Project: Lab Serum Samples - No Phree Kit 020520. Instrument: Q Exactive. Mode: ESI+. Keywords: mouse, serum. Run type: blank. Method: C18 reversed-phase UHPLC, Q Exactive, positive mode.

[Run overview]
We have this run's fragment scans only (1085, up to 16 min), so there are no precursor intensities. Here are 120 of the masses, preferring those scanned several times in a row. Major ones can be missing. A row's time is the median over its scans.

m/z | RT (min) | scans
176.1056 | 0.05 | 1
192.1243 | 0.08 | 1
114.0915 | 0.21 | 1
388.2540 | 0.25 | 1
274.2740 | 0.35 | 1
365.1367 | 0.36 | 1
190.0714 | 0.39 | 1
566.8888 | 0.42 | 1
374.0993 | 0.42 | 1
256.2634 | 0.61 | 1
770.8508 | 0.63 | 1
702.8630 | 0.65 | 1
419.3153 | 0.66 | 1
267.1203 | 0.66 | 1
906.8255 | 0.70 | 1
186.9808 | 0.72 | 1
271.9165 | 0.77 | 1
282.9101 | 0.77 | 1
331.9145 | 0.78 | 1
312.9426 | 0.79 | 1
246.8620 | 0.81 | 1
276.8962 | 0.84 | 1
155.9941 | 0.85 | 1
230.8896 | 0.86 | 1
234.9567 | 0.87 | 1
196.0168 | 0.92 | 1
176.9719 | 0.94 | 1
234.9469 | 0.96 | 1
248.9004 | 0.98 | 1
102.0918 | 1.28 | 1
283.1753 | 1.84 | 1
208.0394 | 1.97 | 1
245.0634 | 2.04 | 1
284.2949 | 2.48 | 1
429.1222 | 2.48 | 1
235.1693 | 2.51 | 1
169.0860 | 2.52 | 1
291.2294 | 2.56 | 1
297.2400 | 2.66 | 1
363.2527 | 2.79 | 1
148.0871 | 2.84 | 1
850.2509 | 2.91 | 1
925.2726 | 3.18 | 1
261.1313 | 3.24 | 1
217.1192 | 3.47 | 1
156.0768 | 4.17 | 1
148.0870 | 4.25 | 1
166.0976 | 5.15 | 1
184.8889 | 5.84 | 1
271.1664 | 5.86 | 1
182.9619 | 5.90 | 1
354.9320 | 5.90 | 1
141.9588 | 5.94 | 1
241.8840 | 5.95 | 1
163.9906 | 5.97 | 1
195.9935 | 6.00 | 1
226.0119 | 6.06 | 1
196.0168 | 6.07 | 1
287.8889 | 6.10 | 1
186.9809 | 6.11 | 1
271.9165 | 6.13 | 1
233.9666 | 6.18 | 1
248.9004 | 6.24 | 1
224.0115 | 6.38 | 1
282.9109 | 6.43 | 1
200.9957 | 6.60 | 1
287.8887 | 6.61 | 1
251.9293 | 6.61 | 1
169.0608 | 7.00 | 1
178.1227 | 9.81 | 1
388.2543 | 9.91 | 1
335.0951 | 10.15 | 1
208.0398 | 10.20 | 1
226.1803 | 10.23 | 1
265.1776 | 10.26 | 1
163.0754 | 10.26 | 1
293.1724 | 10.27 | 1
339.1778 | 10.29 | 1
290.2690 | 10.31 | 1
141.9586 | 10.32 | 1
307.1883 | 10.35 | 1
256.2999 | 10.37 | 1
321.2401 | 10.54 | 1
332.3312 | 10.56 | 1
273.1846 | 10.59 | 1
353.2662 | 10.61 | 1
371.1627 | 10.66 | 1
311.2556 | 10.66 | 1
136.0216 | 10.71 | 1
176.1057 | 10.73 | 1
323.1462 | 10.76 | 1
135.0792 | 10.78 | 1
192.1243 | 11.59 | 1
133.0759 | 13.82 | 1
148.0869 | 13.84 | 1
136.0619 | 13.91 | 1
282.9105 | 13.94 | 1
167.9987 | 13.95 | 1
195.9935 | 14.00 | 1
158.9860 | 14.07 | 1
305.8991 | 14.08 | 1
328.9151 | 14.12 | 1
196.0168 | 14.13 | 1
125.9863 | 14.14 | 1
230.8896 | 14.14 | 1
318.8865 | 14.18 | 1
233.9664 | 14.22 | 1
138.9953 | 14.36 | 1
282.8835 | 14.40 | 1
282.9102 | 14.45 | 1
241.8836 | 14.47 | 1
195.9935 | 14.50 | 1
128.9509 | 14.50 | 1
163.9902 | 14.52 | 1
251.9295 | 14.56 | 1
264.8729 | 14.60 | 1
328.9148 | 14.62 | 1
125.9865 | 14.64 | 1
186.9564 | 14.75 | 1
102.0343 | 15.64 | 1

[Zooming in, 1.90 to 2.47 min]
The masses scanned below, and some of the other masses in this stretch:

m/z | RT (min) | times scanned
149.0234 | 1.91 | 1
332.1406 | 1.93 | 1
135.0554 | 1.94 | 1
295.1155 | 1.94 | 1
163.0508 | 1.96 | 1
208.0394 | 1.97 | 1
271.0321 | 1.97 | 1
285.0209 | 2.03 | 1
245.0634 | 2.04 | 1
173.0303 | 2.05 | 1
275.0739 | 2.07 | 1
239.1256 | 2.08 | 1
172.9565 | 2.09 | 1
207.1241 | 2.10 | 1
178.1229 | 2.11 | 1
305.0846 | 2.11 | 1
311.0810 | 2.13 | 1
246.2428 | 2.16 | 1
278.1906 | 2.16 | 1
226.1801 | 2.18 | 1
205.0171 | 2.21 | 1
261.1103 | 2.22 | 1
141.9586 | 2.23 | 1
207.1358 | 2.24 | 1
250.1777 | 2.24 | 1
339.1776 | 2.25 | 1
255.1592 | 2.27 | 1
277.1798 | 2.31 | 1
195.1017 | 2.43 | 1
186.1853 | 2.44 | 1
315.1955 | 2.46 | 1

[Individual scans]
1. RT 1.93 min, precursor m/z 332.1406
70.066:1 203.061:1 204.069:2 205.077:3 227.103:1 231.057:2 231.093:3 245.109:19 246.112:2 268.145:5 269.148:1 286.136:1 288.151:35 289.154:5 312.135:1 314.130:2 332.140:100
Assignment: Likely formula C17H18FN3O3 ([M+H]+, ion C17H19FN3O3+). (p = 1.00). Class: Quinolines and derivatives.
Fragment ions: 231.057 C12H8FN2O2+; 268.145 C16H18N3O+; 288.151 C16H19FN3O+; 332.140 C17H19FN3O3+ precursor

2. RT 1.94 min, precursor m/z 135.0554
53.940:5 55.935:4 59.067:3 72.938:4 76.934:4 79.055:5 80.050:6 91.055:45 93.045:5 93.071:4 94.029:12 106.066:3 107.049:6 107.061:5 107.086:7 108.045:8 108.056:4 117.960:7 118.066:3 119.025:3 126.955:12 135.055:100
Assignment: The ion is C7H7N2O+.

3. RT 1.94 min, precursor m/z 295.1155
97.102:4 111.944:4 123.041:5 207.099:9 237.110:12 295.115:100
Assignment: Best ion formula, uncertain: C13H20NaO6+. (p = 0.86).
Ranked candidates for C13H20O6 [M+Na]+: 15% CC(C)CC1OC(=O)C(C(C)C)OC(=O)COC1=O (in silico); 6% CC(C)CC1OC(=O)COC(=O)C(C(C)C)OC1=O (in silico); 79% none of these
Fragment ions: 97.102 C7H13+; 123.041 C5H8NaO2+; 207.099 C10H16NaO3+; 237.110 C11H18NaO4+; 295.115 C13H20NaO6+ precursor

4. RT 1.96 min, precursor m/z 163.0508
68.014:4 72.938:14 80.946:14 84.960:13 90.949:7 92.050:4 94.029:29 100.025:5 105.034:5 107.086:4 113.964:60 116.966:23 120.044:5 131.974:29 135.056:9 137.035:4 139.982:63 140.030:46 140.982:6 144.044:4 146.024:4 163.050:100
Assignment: Best ion formula, uncertain: C8H7N2O2+. Some main peaks are unassigned, so the spectrum may be mixed.

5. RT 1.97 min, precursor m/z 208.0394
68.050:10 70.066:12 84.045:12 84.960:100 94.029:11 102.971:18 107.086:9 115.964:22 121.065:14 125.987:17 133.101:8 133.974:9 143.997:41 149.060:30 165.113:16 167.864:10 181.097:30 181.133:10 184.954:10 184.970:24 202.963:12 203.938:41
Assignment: Likely calcium adduct ion: CaC7H10N3O2+. This scan alone may not settle the call. (p = 0.79)

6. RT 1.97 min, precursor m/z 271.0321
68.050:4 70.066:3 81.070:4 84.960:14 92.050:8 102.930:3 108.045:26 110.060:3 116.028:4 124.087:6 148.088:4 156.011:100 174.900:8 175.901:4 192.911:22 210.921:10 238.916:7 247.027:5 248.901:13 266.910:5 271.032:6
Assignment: [M+H]+ of C9H10N4O2S2, probably sulfamethizole, Cc1nnc(NS(=O)(=O)c2ccc(N)cc2)s1. (p = 0.77).
Ranked candidates for C9H10N4O2S2 [M+H]+: 77% sulfamethizole, Cc1nnc(NS(=O)(=O)c2ccc(N)cc2)s1; 7% Cc1nsc(NS(=O)(=O)c2ccc(N)cc2)n1; 16% none of these
Fragment ions: 68.050 C4H6N+; 81.070 C6H9+; 92.050 C6H6N+ (*c1ccc(N)cc1); 108.045 C6H6NO+; 116.028 C3H6N3S+; 124.087 C6H10N3+; 156.011 C6H6NO2S+ (*S(=O)(=O)c1ccc(N)cc1); 271.032 C9H11N4O2S2+ precursor

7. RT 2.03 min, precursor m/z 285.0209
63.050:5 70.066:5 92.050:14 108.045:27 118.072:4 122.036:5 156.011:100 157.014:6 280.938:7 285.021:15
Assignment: [M+H]+ of C10H9ClN4O2S, probably Sulfachloropyridazine, Nc1ccc(S(=O)(=O)Nc2ccc(Cl)nn2)cc1. (p = 0.90). Class: Benzene and substituted derivatives.
Ranked candidates for C10H9ClN4O2S [M+H]+: 90% Sulfachloropyridazine, Nc1ccc(S(=O)(=O)Nc2ccc(Cl)nn2)cc1; 4% Sulfaclozine, Nc1ccc(S(=O)(=O)Nc2cncc(Cl)n2)cc1; 6% none of these
Fragment ions: 70.066 C4H8N+; 92.050 C6H6N+ (*c1ccc(N)cc1); 108.045 C6H6NO+; 122.036 C5H4N3O+; 156.011 C6H6NO2S+ (*S(=O)(=O)c1ccc(N)cc1); 285.021 C10H10ClN4O2S+ precursor

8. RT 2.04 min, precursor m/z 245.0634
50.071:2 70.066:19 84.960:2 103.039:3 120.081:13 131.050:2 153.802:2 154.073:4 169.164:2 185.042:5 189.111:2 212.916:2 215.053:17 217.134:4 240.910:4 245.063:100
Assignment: Neutral losses: CH2O to 215.053, C2H4O2 to 185.042. Low-mass fragments fit 103.039 C4H7O3+, 70.066 C4H8N+. Formula: undetermined. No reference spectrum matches.

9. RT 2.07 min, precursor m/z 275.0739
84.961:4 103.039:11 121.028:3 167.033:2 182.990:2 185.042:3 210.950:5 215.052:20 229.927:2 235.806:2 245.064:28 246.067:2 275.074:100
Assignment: Best ion formula, uncertain: C9H16NaO8+. (p = 0.62).
Ranked candidates for C9H16O8 [M+Na]+: 14% acetyloxymethoxymethoxymethoxymethoxymethyl acetate, CC(=O)OCOCOCOCOCOC(C)=O; 86% none of these
Fragment ions: 103.039 C4H7O3+; 121.028 C7H5O2+; 167.033 C6H8NaO4+; 245.064 C8H14NaO7+; 275.074 C9H16NaO8+ precursor

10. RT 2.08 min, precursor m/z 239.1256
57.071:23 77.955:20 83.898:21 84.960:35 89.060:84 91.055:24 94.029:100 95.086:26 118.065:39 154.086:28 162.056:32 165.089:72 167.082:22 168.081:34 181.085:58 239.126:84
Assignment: Low-mass fragments fit 167.082 C8H11N2O2+, 118.065 C8H8N+, 95.086 C7H11+, 89.060 C4H9O2+, 57.071 C4H9+. Formula candidates: C9H15N6O2+ 0.10. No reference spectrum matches.

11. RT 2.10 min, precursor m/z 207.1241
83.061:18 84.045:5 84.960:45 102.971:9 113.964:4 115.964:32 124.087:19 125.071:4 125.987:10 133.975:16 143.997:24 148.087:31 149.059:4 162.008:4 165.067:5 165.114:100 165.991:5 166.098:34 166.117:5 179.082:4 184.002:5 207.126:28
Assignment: The ion is C10H15N4O+. (p = 0.96).
Fragment ions: 83.061 C4H7N2+; 84.045 C4H6NO+; 124.087 C6H10N3+; 125.071 C6H9N2O+; 148.087 C8H10N3+; 165.114 C8H13N4+; 166.098 C8H12N3O+; 207.126 C10H15N4O+ precursor

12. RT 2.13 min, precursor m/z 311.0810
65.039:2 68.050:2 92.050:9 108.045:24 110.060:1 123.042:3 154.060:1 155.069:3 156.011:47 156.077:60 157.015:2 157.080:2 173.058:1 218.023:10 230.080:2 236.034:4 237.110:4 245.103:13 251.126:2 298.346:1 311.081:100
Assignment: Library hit: Sulfadimethoxine; C12H14N4O4S; [M+H]+; COc1cc(NS(=O)(=O)c2ccc(N)cc2)nc(OC)n1. Class: Benzenoids > Benzene and substituted derivatives.
Fragment ions: 65.039 C5H5+; 92.050 C6H6N+ (*c1ccc(N)cc1); 108.045 C6H6NO+; 110.060 C6H8NO+; 156.011 C6H6NO2S+ (*S(=O)(=O)c1ccc(N)cc1); 156.077 C6H10N3O2+ (*Nc1cc(OC)nc(OC)n1); 218.023 C6H8N3O4S+ (*S(=O)(=O)Nc1cc(OC)nc(OC)n1); 311.081 C12H15N4O4S+ precursor

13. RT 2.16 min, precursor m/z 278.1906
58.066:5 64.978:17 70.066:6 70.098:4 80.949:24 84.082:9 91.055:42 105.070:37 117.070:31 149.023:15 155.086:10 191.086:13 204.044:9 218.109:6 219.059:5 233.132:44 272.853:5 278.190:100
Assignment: The ion is C20H24N+. (p = 1.00). Class: Dibenzocycloheptenes.
Fragment ions: 58.066 C3H8N+; 70.066 C4H8N+; 84.082 C5H10N+; 91.055 C7H7+; 105.070 C8H9+; 117.070 C9H9+; 155.086 C12H11+; 191.086 C15H11+; 218.109 C17H14+•; 278.190 C20H24N+ precursor

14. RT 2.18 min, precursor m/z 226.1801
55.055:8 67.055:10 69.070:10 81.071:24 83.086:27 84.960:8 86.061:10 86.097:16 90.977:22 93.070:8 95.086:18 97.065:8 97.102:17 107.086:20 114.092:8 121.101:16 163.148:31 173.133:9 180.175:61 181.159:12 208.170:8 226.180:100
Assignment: The ion is C13H24NO2+. (p = 1.00).
Ranked candidates: 9% 13-amino-13-oxotridecanoic acid, NC(=O)CCCCCCCCCCCC(=O)O as [M+H-H2O]+ (in silico); 3% azacyclotetradecane-2,14-dione, O=C1CCCCCCCCCCCC(=O)N1 as [M+H]+; 3% 12-(methylamino)-12-oxododecanoic acid, CNC(=O)CCCCCCCCCCC(=O)O as [M+H-H2O]+; 85% none of these
Fragment ions: 55.055 C4H7+; 67.055 C5H7+; 69.070 C5H9+; 81.071 C6H9+; 83.086 C6H11+; 86.061 C4H8NO+; 86.097 C5H12N+; 93.070 C7H9+; 95.086 C7H11+; 97.065 C6H9O+; 97.102 C7H13+; 107.086 C8H11+; 114.092 C6H12NO+; 121.101 C9H13+; 163.148 C12H19+; 173.133 C13H17+; 180.175 C12H22N+; 181.159 C12H21O+; 208.170 C13H22NO+; 226.180 C13H24NO2+ precursor

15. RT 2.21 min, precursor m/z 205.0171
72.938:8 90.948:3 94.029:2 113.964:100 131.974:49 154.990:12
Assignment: Likely inorganic or metal-containing ion. (p = 0.80)

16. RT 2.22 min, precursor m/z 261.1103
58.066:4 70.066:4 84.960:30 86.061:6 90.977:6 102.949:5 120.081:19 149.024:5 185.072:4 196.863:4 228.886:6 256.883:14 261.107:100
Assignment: Low-mass fragments fit 120.081 C8H10N+, 70.066 C4H8N+. Formula: undetermined. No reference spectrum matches.

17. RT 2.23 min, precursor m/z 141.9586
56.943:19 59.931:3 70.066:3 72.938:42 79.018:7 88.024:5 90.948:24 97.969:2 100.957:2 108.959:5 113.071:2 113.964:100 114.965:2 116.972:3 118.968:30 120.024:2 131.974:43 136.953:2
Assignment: Likely inorganic or metal-containing ion. (p = 0.80)

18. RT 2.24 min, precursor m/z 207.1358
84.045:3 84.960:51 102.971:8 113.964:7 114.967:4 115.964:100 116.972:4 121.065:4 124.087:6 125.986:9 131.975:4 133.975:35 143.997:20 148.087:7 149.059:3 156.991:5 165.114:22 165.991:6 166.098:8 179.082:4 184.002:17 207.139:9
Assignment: Low-mass fragments fit 166.098 C8H12N3O+, 165.114 C8H13N4+, 148.087 C8H10N3+, 124.087 C6H10N3+. Formula: undetermined. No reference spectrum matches.

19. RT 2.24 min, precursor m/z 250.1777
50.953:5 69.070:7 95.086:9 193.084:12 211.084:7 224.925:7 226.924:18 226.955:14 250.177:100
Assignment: The ion is C13H25NNaO2+. Another ion of the same compound would help confirm this.

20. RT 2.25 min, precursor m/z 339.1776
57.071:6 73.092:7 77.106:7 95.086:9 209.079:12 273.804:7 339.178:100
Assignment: Best ion formula, uncertain: C16H28NaO6+. (p = 0.74).
Fragment ions: 57.071 C4H9+; 95.086 C7H11+; 209.079 C9H14NaO4+; 339.178 C16H28NaO6+ precursor

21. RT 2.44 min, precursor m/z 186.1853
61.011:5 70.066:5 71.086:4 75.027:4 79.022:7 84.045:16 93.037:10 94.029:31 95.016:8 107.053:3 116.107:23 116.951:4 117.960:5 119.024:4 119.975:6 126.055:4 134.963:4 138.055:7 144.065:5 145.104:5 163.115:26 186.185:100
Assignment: Likely formula C11H23NO ([M+H]+, ion C11H24NO+).

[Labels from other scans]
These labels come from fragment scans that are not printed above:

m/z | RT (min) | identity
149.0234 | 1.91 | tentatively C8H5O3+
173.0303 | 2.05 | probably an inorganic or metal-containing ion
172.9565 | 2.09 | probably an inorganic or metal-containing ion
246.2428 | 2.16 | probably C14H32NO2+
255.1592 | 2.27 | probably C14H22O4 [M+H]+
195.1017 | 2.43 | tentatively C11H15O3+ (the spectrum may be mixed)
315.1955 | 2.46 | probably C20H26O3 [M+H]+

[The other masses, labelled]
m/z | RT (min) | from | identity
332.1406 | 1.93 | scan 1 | probably C17H18FN3O3 [M+H]+
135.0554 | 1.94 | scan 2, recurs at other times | probably C7H7N2O+ (perhaps background, or a peak's tail)
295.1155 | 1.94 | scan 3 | tentatively C13H20NaO6+
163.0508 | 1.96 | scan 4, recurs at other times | tentatively C8H7N2O2+ (the spectrum may be mixed) (perhaps background, or a peak's tail)
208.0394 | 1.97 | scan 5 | probably a calcium adduct ion
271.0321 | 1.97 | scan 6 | likely sulfamethizole, C9H10N4O2S2 [M+H]+, often an added standard
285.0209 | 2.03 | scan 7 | likely Sulfachloropyridazine, C10H9ClN4O2S [M+H]+, often an added standard
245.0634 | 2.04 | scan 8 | unlabelled
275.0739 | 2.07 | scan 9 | tentatively C9H16NaO8+
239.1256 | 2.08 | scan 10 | unlabelled
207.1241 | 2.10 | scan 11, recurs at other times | C10H15N4O+ (perhaps background, or a peak's tail)
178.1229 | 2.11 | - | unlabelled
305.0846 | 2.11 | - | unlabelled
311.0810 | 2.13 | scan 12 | putatively Sulfadimethoxine, C12H14N4O4S [M+H]+, often an added standard
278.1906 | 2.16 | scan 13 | C20H24N+
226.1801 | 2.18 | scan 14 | C13H24NO2+
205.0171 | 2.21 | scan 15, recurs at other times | probably an inorganic or metal-containing ion (perhaps background, or a peak's tail)
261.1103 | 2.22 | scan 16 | unlabelled
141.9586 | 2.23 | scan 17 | probably an inorganic or metal-containing ion
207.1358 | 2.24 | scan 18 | unlabelled
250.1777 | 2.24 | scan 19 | probably C13H25NNaO2+
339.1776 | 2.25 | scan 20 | tentatively C16H28NaO6+
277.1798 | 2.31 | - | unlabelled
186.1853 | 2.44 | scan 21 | probably C11H23NO [M+H]+